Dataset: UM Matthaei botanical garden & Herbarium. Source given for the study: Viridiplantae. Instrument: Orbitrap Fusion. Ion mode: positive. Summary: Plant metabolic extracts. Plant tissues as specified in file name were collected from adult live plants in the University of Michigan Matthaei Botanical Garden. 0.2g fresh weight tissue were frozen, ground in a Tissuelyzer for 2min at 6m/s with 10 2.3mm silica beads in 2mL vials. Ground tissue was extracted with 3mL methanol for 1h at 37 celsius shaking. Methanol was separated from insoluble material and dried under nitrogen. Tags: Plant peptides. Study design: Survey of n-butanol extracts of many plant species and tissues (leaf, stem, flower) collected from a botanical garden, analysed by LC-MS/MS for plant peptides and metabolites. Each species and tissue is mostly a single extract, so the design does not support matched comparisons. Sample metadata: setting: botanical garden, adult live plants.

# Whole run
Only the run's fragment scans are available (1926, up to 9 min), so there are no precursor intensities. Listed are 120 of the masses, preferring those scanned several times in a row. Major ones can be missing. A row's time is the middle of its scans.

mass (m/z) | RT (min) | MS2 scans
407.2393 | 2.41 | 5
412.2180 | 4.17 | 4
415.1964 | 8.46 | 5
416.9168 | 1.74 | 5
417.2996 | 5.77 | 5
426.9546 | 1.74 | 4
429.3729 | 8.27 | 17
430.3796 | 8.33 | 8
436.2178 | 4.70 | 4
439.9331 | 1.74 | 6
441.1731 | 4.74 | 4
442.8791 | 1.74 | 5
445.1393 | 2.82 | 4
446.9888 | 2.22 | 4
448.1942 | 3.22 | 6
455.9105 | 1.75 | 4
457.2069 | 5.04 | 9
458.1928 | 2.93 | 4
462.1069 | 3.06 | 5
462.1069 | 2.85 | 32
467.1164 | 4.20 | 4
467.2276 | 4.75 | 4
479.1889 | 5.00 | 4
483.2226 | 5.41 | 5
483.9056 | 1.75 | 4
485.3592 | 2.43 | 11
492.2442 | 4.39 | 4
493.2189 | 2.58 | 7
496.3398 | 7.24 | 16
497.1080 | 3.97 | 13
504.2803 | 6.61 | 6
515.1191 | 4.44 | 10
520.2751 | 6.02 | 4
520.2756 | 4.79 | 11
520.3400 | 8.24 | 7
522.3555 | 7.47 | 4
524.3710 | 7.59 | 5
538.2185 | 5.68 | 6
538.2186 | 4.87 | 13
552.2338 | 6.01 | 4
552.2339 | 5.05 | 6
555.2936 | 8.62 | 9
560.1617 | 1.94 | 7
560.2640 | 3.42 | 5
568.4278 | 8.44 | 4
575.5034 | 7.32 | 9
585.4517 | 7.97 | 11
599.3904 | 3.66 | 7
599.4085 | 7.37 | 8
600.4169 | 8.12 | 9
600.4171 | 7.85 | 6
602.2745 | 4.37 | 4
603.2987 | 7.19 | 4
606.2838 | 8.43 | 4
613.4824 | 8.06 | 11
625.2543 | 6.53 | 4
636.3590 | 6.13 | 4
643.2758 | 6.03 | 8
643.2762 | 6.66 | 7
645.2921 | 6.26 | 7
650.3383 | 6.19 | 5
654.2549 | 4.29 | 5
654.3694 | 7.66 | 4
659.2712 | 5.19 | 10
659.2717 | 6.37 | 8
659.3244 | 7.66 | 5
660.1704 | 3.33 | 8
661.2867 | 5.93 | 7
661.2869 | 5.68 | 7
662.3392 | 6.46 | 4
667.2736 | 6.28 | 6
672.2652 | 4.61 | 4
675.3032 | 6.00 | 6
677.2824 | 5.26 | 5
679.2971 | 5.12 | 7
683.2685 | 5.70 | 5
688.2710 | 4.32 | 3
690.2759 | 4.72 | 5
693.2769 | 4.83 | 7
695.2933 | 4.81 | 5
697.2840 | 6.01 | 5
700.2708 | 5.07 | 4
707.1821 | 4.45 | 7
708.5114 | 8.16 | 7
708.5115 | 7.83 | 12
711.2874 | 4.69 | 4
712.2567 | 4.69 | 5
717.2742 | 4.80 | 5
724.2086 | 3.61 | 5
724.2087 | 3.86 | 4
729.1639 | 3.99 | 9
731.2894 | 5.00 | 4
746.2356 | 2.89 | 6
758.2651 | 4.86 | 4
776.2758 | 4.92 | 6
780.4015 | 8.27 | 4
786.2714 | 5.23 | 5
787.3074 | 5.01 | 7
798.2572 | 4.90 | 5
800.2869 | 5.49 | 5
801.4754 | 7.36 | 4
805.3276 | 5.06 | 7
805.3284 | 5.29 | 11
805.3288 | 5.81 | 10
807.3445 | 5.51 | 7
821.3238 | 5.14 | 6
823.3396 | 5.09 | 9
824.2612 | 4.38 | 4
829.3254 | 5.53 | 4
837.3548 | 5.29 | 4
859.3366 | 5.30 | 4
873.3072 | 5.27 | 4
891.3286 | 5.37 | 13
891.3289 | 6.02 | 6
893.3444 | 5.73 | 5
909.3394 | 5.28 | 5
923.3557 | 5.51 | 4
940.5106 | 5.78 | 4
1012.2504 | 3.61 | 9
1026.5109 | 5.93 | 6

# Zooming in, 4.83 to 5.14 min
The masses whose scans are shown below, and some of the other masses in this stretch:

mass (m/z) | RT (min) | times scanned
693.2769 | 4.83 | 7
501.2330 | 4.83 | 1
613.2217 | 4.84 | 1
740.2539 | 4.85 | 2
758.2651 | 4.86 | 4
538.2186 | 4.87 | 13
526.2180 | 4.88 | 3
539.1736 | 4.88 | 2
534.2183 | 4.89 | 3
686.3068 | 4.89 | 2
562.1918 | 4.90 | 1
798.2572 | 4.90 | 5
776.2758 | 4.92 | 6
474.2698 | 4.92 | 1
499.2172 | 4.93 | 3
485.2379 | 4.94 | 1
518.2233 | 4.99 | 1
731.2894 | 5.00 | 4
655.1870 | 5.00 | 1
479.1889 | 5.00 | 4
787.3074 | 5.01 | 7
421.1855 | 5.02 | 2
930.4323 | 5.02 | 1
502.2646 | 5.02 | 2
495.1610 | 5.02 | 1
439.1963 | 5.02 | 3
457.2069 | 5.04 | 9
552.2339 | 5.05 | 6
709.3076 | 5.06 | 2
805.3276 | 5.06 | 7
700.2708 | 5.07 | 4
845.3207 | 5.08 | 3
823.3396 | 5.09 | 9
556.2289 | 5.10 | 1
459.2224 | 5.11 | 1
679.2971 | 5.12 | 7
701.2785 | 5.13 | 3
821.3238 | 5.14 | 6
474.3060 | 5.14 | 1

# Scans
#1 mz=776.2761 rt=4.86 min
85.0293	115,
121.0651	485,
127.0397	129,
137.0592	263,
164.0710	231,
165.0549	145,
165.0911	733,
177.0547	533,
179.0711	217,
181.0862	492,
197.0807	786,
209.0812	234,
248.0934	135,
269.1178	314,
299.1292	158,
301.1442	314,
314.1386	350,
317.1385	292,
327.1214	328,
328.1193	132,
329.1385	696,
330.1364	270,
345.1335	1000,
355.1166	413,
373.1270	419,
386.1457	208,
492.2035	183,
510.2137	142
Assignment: C37H46NO17+; most likely C37H45NO17 as [M+H]+. No structure assigned. A better scan would help confirm this.
Assigned peaks:
510.2137: C28H32NO8+
492.2035: C28H30NO7+
386.1457: C17H24NO9+
345.1335: C19H21O6+
329.1385: C19H21O5+
328.1193: C18H18NO5+
317.1385: C18H21O5+
314.1386: C18H20NO4+
301.1442: C18H21O4+
299.1292: C18H19O4+
269.1178: C17H17O3+
209.0812: C11H13O4+
197.0807: C10H13O4+
181.0862: C10H13O3+
179.0711: C10H11O3+
177.0547: C10H9O3+
165.0911: C10H13O2+
165.0549: C9H9O3+
164.0710: C9H10NO2+
137.0592: C8H9O2+
127.0397: C6H7O3+
121.0651: C8H9O+
85.0293: C4H5O2+

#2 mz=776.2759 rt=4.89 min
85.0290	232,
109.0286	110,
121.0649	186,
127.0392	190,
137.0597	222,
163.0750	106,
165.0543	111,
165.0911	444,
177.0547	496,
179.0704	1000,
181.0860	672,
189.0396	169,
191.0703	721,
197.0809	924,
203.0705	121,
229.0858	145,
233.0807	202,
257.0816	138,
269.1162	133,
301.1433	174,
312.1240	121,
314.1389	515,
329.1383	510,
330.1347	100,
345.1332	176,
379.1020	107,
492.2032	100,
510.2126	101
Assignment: C37H46NO17+; most likely C37H45NO17 as [M+H]+. No structure assigned.
Assigned peaks:
510.2126: C28H32NO8+
492.2032: C28H30NO7+
379.1020: C18H19O9+
345.1332: C19H21O6+
330.1347: C18H20NO5+
329.1383: C19H21O5+
314.1389: C18H20NO4+
312.1240: C18H18NO4+
301.1433: C18H21O4+
257.0816: C15H13O4+
233.0807: C13H13O4+
229.0858: C14H13O3+
203.0705: C12H11O3+
197.0809: C10H13O4+
191.0703: C11H11O3+
189.0396: C7H9O6+
181.0860: C10H13O3+
179.0704: C10H11O3+
177.0547: C10H9O3+
165.0911: C10H13O2+
165.0543: C9H9O3+
163.0750: C10H11O2+
137.0597: C8H9O2+
127.0392: C6H7O3+
121.0649: C8H9O+
109.0286: C6H5O2+
85.0290: C4H5O2+

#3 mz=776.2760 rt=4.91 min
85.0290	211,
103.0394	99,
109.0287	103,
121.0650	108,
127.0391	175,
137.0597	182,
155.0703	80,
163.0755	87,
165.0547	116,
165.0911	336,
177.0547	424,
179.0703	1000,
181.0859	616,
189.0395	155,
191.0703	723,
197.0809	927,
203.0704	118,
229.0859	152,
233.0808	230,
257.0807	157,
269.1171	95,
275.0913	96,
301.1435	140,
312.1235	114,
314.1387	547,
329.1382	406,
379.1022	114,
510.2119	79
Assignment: C37H46NO17+; most likely C37H45NO17 as [M+H]+. No structure assigned.
Assigned peaks:
510.2119: C28H32NO8+
379.1022: C18H19O9+
329.1382: C19H21O5+
314.1387: C18H20NO4+
312.1235: C18H18NO4+
301.1435: C18H21O4+
275.0913: C15H15O5+
269.1171: C17H17O3+
257.0807: C15H13O4+
233.0808: C13H13O4+
229.0859: C14H13O3+
203.0704: C12H11O3+
197.0809: C10H13O4+
191.0703: C11H11O3+
189.0395: C7H9O6+
181.0859: C10H13O3+
179.0703: C10H11O3+
177.0547: C10H9O3+
165.0911: C10H13O2+
165.0547: C9H9O3+
163.0755: C10H11O2+
155.0703: C8H11O3+
137.0597: C8H9O2+
127.0391: C6H7O3+
121.0650: C8H9O+
109.0287: C6H5O2+
103.0394: C4H7O3+
85.0290: C4H5O2+

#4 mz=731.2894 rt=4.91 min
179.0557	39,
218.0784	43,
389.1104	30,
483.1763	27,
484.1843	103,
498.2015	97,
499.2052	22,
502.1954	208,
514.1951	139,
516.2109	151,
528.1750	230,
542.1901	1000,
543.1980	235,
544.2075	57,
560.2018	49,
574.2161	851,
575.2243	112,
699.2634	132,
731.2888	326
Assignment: Ion formula probably C37H47O15+. A better scan would help confirm this. Some main peaks are unassigned, so the spectrum may be mixed.

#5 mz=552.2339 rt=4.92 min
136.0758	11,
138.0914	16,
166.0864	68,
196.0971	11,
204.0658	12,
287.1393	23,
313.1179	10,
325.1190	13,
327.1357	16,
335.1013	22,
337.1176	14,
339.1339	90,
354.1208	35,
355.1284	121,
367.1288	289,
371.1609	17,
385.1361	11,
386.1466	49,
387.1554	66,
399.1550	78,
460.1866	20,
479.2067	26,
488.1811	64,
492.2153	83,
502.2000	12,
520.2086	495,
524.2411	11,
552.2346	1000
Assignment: C29H34N3O8+; most likely C29H33N3O8 as [M+H]+. No structure assigned. Class: Tetrapyrroles and derivatives.
Assigned peaks:
552.2346: C29H34N3O8+ (precursor)
520.2086: C28H30N3O7+ (CH4O lost)
488.1811: C27H26N3O6+
479.2067: C28H31O7+ (CH3N3O lost)
399.1550: C21H23N2O6+ (C8H11NO2 lost)
387.1554: C20H23N2O6+ (C9H11NO2 lost)
367.1288: C20H19N2O5+ (C9H15NO3 lost)
355.1284: C19H19N2O5+ (C10H15NO3 lost)
339.1339: C19H19N2O4+
287.1393: C16H19N2O3+
166.0864: C9H12NO2+

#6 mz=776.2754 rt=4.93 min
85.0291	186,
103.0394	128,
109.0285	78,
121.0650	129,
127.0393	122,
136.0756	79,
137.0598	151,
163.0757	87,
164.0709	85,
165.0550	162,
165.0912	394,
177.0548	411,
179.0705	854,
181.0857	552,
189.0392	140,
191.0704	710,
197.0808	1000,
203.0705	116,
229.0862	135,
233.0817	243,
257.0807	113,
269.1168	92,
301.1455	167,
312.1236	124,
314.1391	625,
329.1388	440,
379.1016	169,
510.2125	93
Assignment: C37H46NO17+; most likely C37H45NO17 as [M+H]+. No structure assigned.
Assigned peaks:
510.2125: C28H32NO8+
329.1388: C19H21O5+
314.1391: C18H20NO4+
312.1236: C18H18NO4+
269.1168: C17H17O3+
257.0807: C15H13O4+
233.0817: C13H13O4+
229.0862: C14H13O3+
203.0705: C12H11O3+
197.0808: C10H13O4+
191.0704: C11H11O3+
189.0392: C7H9O6+
181.0857: C10H13O3+
179.0705: C10H11O3+
177.0548: C10H9O3+
165.0912: C10H13O2+
165.0550: C9H9O3+
164.0709: C9H10NO2+
163.0757: C10H11O2+
137.0598: C8H9O2+
136.0756: C8H10NO+
127.0393: C6H7O3+
121.0650: C8H9O+
109.0285: C6H5O2+
103.0394: C4H7O3+
85.0291: C4H5O2+

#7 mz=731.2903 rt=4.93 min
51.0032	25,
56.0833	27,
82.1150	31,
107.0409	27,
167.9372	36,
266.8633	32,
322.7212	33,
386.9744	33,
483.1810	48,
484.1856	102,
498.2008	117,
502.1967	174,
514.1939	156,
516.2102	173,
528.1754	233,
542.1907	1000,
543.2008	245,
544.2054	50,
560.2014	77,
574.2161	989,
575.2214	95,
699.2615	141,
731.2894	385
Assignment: The ion is C37H47O15+. A better scan would help confirm this. Some main peaks are unassigned, so the spectrum may be mixed.

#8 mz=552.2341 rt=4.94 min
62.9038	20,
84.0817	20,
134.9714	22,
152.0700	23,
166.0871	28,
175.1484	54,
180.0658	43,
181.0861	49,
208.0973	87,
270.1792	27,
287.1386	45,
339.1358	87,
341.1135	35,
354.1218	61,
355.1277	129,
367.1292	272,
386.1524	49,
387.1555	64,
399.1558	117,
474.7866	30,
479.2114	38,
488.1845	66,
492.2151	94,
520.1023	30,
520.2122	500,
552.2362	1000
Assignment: C29H34N3O8+; most likely C29H33N3O8 as [M+H]+. No structure assigned. Class: Tetrapyrroles and derivatives.
Assigned peaks:
552.2362: C29H34N3O8+ (precursor)
399.1558: C21H23N2O6+ (C8H11NO2 lost)
387.1555: C20H23N2O6+ (C9H11NO2 lost)
367.1292: C20H19N2O5+ (C9H15NO3 lost)
355.1277: C16H21NO8+•
354.1218: C19H18N2O5+•
341.1135: C18H17N2O5+
287.1386: C16H19N2O3+
208.0973: C11H14NO3+
181.0861: C10H13O3+
180.0658: C9H10NO3+
175.1484: C13H19+
166.0871: C9H12NO2+
152.0700: C8H10NO2+
84.0817: C5H10N+

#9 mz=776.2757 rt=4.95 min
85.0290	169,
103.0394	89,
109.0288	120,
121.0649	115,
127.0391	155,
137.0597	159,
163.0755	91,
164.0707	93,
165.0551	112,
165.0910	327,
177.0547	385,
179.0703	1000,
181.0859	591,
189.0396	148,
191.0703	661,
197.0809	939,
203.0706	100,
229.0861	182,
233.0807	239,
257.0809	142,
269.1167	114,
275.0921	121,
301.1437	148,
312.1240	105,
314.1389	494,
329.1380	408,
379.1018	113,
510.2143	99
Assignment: C37H46NO17+; most likely C37H45NO17 as [M+H]+. No structure assigned.
Assigned peaks:
510.2143: C28H32NO8+
379.1018: C18H19O9+
329.1380: C19H21O5+
314.1389: C18H20NO4+
312.1240: C18H18NO4+
301.1437: C18H21O4+
275.0921: C15H15O5+
269.1167: C17H17O3+
257.0809: C15H13O4+
233.0807: C13H13O4+
229.0861: C14H13O3+
203.0706: C12H11O3+
197.0809: C10H13O4+
191.0703: C11H11O3+
189.0396: C7H9O6+
181.0859: C10H13O3+
179.0703: C10H11O3+
177.0547: C10H9O3+
165.0910: C10H13O2+
165.0551: C9H9O3+
164.0707: C9H10NO2+
163.0755: C10H11O2+
137.0597: C8H9O2+
127.0391: C6H7O3+
121.0649: C8H9O+
109.0288: C6H5O2+
103.0394: C4H7O3+
85.0290: C4H5O2+

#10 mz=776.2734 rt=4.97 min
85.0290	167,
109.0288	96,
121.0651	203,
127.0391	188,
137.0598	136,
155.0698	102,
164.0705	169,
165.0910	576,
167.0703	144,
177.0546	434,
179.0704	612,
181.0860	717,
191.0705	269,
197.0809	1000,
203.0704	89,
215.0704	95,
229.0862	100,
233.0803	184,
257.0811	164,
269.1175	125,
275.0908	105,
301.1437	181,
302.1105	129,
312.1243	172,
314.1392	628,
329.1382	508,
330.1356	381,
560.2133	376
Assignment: C37H46NO17+; most likely C37H45NO17 as [M+H]+. No structure assigned.
Assigned peaks:
560.2133: C28H34NO11+
329.1382: C19H21O5+
314.1392: C18H20NO4+
312.1243: C18H18NO4+
301.1437: C18H21O4+
269.1175: C17H17O3+
257.0811: C15H13O4+
233.0803: C13H13O4+
229.0862: C14H13O3+
215.0704: C13H11O3+
203.0704: C12H11O3+
197.0809: C10H13O4+
191.0705: C11H11O3+
181.0860: C10H13O3+
179.0704: C10H11O3+
177.0546: C10H9O3+
167.0703: C9H11O3+
165.0910: C10H13O2+
164.0705: C9H10NO2+
155.0698: C8H11O3+
137.0598: C8H9O2+
127.0391: C6H7O3+
121.0651: C8H9O+
109.0288: C6H5O2+
85.0290: C4H5O2+

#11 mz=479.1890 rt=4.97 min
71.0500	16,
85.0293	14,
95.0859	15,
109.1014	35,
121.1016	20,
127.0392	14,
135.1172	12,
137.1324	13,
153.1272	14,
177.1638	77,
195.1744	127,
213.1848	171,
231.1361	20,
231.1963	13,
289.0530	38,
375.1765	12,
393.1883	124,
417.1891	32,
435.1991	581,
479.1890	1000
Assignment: C22H32NaO10+; most likely C22H32O10 as [M+Na]+. No structure assigned. A better scan would help confirm this.
Assigned peaks:
479.1890: C22H32NaO10+ (precursor)
435.1991: C21H32NaO8+ (CO2 lost)
417.1891: C21H30NaO7+ (CH2O3 lost)
393.1883: C19H30NaO7+ (C3H2O3 lost)
289.0530: C9H14NaO9+ (C13H18O lost)
213.1848: C13H25O2+
195.1744: C13H23O+
177.1638: C13H21+
109.1014: C8H13+
Candidates for C22H32O10 [M+Na]+, with the chance of each:
CC1=CC(=O)CC(C)(C)C1C=CC(C)OC1OC(COC(=O)CC(=O)O)C(O)C(O)C1O (in silico) (14%)
not listed (86%)

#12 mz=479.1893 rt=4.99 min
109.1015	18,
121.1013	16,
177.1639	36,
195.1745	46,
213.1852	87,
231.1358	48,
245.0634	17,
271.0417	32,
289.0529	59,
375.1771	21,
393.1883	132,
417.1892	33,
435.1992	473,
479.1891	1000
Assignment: C22H32NaO10+; most likely C22H32O10 as [M+Na]+. No structure assigned. A better scan would help confirm this.
Assigned peaks:
479.1891: C22H32NaO10+ (precursor)
435.1992: C21H32NaO8+ (CO2 lost)
417.1892: C21H30NaO7+ (CH2O3 lost)
393.1883: C19H30NaO7+ (C3H2O3 lost)
289.0529: C9H14NaO9+ (C13H18O lost)
231.1358: C13H20NaO2+
213.1852: C13H25O2+
195.1745: C13H23O+
177.1639: C13H21+
Candidates for C22H32O10 [M+Na]+, with the chance of each:
CC1=CC(=O)CC(C)(C)C1C=CC(C)OC1OC(COC(=O)CC(=O)O)C(O)C(O)C1O (in silico) (14%)
not listed (86%)

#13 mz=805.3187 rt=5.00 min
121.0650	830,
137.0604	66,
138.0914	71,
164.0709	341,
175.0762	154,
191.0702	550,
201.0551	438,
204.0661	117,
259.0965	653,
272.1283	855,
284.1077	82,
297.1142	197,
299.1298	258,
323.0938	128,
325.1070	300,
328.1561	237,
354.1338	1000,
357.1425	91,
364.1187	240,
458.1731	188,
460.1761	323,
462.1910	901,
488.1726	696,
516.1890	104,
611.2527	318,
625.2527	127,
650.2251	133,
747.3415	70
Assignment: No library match. Formula: undetermined. Small ions: 138.0914 C8H12NO+, 121.0650 C8H9O+.

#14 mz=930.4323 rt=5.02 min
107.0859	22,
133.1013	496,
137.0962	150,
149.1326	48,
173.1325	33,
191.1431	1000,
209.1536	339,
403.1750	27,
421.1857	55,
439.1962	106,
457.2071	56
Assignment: C44H68NO20+; most likely C22H32O10 as [2M+NH4]+. No structure assigned. Another ion of the same compound would help confirm this.
Assigned peaks:
457.2071: C22H33O10+
439.1962: C22H31O9+
421.1857: C22H29O8+
209.1536: C13H21O2+
191.1431: C13H19O+
149.1326: C11H17+
137.0962: C9H13O+
133.1013: C10H13+

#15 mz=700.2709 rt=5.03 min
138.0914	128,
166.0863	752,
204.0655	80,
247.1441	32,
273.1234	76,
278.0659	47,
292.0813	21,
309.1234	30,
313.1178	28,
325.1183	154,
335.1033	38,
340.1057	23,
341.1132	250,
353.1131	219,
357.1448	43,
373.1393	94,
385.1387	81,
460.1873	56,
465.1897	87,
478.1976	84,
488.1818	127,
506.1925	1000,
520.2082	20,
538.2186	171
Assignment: Ion formula probably C34H42N3O13+.
Assigned peaks:
538.2186: C28H32N3O8+ (C6H10O5 lost)
506.1925: C27H28N3O7+ (C7H14O6 lost)
488.1818: C27H26N3O6+
478.1976: C26H28N3O6+
460.1873: C26H26N3O5+
373.1393: C19H21N2O6+
357.1448: C19H21N2O5+
353.1131: C19H17N2O5+
341.1132: C18H17N2O5+
325.1183: C18H17N2O4+
278.0659: C13H12NO6+
273.1234: C15H17N2O3+
204.0655: C11H10NO3+
166.0863: C9H12NO2+
138.0914: C8H12NO+

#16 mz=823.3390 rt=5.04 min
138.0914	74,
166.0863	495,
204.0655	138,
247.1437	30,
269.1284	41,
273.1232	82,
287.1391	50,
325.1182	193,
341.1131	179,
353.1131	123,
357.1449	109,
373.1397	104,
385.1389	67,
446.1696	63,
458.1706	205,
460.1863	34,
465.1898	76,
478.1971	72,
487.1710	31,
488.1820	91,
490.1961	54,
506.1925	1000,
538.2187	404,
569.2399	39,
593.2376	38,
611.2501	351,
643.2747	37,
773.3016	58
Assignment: C41H51N4O14+; most likely C41H50N4O14 as [M+H]+. No structure assigned.
Assigned peaks:
773.3016: C40H45N4O12+
538.2187: C28H32N3O8+
506.1925: C27H28N3O7+
488.1820: C27H26N3O6+
478.1971: C26H28N3O6+
458.1706: C26H24N3O5+
385.1389: C20H21N2O6+
373.1397: C19H21N2O6+
357.1449: C19H21N2O5+
353.1131: C19H17N2O5+
341.1131: C18H17N2O5+
325.1182: C18H17N2O4+
287.1391: C16H19N2O3+
273.1232: C15H17N2O3+
269.1284: C16H17N2O2+
204.0655: C11H10NO3+
166.0863: C9H12NO2+
138.0914: C8H12NO+

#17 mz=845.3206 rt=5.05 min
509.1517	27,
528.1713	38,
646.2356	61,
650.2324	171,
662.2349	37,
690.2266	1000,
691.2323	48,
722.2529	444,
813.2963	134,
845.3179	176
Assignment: Elutes with scan 16, and together they fit one molecule, C41H50N4O14, as [M+H]+ there and [M+Na]+ here. That would make the ion C41H50N4NaO14+.
Assigned peaks:
845.3179: C41H50N4NaO14+ (precursor)
813.2963: C40H46N4NaO13+ (CH4O lost)
722.2529: C34H41N3NaO13+ (C7H9NO lost)
690.2266: C33H37N3NaO12+ (C8H13NO2 lost)
650.2324: C31H37N3NaO11+ (C10H13NO3 lost)

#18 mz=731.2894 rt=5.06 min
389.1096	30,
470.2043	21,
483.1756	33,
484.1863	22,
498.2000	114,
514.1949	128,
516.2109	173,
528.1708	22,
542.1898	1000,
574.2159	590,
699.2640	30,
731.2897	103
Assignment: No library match. Ranked ion formulas (unconfirmed): C36H44N4NaO11+ 0.11.

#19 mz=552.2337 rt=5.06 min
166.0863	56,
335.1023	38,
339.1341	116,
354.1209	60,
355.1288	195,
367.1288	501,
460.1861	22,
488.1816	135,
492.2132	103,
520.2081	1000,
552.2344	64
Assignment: C29H34N3O8+; most likely C29H33N3O8 as [M+H]+. No structure assigned. Class: Tetrapyrroles and derivatives.
Assigned peaks:
552.2344: C29H34N3O8+ (precursor)
520.2081: C28H30N3O7+ (CH4O lost)
492.2132: C27H30N3O6+ (C2H4O2 lost)
488.1816: C27H26N3O6+
367.1288: C20H19N2O5+ (C9H15NO3 lost)
355.1288: C19H19N2O5+ (C10H15NO3 lost)
339.1341: C19H19N2O4+
166.0863: C9H12NO2+

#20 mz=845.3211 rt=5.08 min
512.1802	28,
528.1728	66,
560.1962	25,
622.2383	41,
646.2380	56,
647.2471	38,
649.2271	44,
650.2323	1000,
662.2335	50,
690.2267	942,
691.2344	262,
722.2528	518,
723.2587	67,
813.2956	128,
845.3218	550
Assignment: Comes out with scan 16, and together they fit one molecule, C41H50N4O14, as [M+H]+ there and [M+Na]+ here. That would make the ion C41H50N4NaO14+.
Assigned peaks:
845.3218: C41H50N4NaO14+ (precursor)
813.2956: C40H46N4NaO13+ (CH4O lost)
722.2528: C34H41N3NaO13+ (C7H9NO lost)
691.2344: C33H38N3NaO12+•
690.2267: C33H37N3NaO12+ (C8H13NO2 lost)
650.2323: C31H37N3NaO11+ (C10H13NO3 lost)
646.2380: C32H37N3NaO10+ (C9H13NO4 lost)
622.2383: C30H37N3NaO10+
528.1728: C23H30NO13+

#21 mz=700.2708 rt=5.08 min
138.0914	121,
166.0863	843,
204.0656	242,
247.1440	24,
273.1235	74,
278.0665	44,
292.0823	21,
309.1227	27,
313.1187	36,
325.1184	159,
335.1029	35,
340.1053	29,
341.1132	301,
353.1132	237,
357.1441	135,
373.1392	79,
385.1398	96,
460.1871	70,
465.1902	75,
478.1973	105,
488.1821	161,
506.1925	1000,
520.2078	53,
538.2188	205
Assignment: Ion formula probably C34H42N3O13+.
Assigned peaks:
538.2188: C28H32N3O8+ (C6H10O5 lost)
520.2078: C28H30N3O7+ (C6H12O6 lost)
506.1925: C27H28N3O7+ (C7H14O6 lost)
488.1821: C27H26N3O6+
478.1973: C26H28N3O6+
460.1871: C26H26N3O5+
385.1398: C20H21N2O6+
373.1392: C19H21N2O6+
357.1441: C19H21N2O5+
353.1132: C19H17N2O5+
341.1132: C18H17N2O5+
325.1184: C18H17N2O4+
278.0665: C13H12NO6+
273.1235: C15H17N2O3+
204.0656: C11H10NO3+
166.0863: C9H12NO2+
138.0914: C8H12NO+

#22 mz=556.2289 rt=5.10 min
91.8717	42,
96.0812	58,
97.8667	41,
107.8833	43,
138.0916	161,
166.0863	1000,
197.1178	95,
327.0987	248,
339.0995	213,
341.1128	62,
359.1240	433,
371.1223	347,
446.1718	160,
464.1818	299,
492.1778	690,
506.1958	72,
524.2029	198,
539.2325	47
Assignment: C28H34N3O9+; most likely C28H33N3O9 as [M+H]+. No structure assigned. Class: Tetrapyrroles and derivatives.
Assigned peaks:
524.2029: C27H30N3O8+ (CH4O lost)
492.1778: C26H26N3O7+
464.1818: C25H26N3O6+ (C3H8O3 lost)
446.1718: C25H24N3O5+
371.1223: C16H21NO9+•
359.1240: C18H19N2O6+ (C10H15NO3 lost)
341.1128: C18H17N2O5+
327.0987: C17H15N2O5+
197.1178: C11H17O3+
166.0863: C9H12NO2+
138.0916: C8H12NO+
96.0812: C6H10N+

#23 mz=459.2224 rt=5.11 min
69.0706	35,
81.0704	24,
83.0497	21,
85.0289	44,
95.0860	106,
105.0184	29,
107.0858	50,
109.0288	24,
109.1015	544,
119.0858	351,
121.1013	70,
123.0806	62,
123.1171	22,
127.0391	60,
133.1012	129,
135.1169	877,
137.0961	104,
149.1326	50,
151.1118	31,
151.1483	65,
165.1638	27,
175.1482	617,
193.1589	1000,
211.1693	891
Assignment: [M+H]+ of C22H34O10; a weak lead is CC1=CC(=O)CC(C)(C)C1CCC(C)OC1OC(COC(=O)CC(=O)O)C(O)C(O)C1O or something close to it. Class: Fatty Acyls.
Assigned peaks:
211.1693: C13H23O2+
193.1589: C13H21O+
175.1482: C13H19+
151.1483: C11H19+
149.1326: C11H17+
137.0961: C9H13O+
135.1169: C10H15+
133.1012: C10H13+
127.0391: C6H7O3+
123.0806: C8H11O+
121.1013: C9H13+
119.0858: C9H11+
109.1015: C8H13+
107.0858: C8H11+
95.0860: C7H11+
85.0289: C4H5O2+

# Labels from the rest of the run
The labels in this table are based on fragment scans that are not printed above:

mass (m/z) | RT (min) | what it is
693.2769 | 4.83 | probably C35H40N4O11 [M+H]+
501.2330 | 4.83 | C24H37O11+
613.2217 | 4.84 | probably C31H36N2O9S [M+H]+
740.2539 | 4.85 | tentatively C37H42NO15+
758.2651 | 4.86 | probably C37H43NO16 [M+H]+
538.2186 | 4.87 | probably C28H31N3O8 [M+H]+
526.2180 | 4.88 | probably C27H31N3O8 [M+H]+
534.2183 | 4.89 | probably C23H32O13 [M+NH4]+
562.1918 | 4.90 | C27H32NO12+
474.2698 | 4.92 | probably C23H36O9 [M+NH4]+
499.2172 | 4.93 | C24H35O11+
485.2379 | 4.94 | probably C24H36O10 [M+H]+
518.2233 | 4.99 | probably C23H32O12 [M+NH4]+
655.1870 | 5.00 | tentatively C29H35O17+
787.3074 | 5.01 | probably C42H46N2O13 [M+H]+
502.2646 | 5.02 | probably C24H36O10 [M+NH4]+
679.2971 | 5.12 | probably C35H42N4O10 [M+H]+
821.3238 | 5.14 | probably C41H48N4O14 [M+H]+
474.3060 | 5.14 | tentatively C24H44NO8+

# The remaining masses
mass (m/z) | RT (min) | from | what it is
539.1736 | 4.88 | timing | probably [M+Na]+ of the molecule that gives 534.2183 (C23H32O13)
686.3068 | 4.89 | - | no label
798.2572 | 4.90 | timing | probably [M+Na]+ of the molecule that gives 776.2758 (C37H45NO17)
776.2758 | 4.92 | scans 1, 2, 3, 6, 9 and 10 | probably C37H45NO17 [M+H]+
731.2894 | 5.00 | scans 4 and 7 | tentatively C37H47O15+ (the spectrum may be mixed)
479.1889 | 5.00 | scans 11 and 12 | probably C22H32O10 [M+Na]+
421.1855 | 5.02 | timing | probably [M+H-2H2O]+ of the molecule that gives 930.4323 (C22H32O10)
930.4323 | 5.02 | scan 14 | probably C22H32O10 [2M+NH4]+
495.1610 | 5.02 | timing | probably [M+K]+ of the molecule that gives 479.1889 (C22H32O10)
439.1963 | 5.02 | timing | probably [M+H-H2O]+ of the molecule that gives 930.4323 (C22H32O10)
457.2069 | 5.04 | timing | probably [M+H]+ of the molecule that gives 479.1889 (C22H32O10)
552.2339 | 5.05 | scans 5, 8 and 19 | probably C29H33N3O8 [M+H]+
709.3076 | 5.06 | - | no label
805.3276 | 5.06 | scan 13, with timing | probably [M+H-H2O]+ of the molecule that gives 823.3396 (C41H50N4O14)
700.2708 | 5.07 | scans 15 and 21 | tentatively C34H42N3O13+
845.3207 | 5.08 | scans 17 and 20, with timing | probably [M+Na]+ of the molecule that gives 823.3396 (C41H50N4O14)
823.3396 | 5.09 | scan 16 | probably C41H50N4O14 [M+H]+
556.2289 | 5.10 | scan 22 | probably C28H33N3O9 [M+H]+
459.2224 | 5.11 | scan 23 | tentatively CC1=CC(=O)CC(C)(C)C1CCC(C)OC1OC(COC(=O)CC(=O)O)C(O)C(O)C1O or an isomer, C22H34O10 [M+H]+
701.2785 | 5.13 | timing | probably [M+Na]+ of the molecule that gives 679.2971 (C35H42N4O10)

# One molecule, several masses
- At 4.89 min, 2 masses probably come from one molecule, C23H32O13: 534.2183 [M+NH4]+ and 539.1736 [M+Na]+.
- At 4.92 min, 2 masses probably come from one molecule, C37H45NO17: 776.2758 [M+H]+ and 798.2572 [M+Na]+.
- At 5.00 min, 3 masses probably come from one molecule, C22H32O10: 479.1889 [M+Na]+, 457.2069 [M+H]+ and 495.1610 [M+K]+.
- At 5.02 min, 3 masses probably come from one molecule, C22H32O10: 930.4323 [2M+NH4]+, 439.1963 [M+H-H2O]+ and 421.1855 [M+H-2H2O]+.
- At 5.09 min, 3 masses probably come from one molecule, C41H50N4O14: 823.3396 [M+H]+, 845.3207 [M+Na]+ and 805.3276 [M+H-H2O]+.
- At 5.12 min, 2 masses probably come from one molecule, C35H42N4O10: 679.2971 [M+H]+ and 701.2785 [M+Na]+.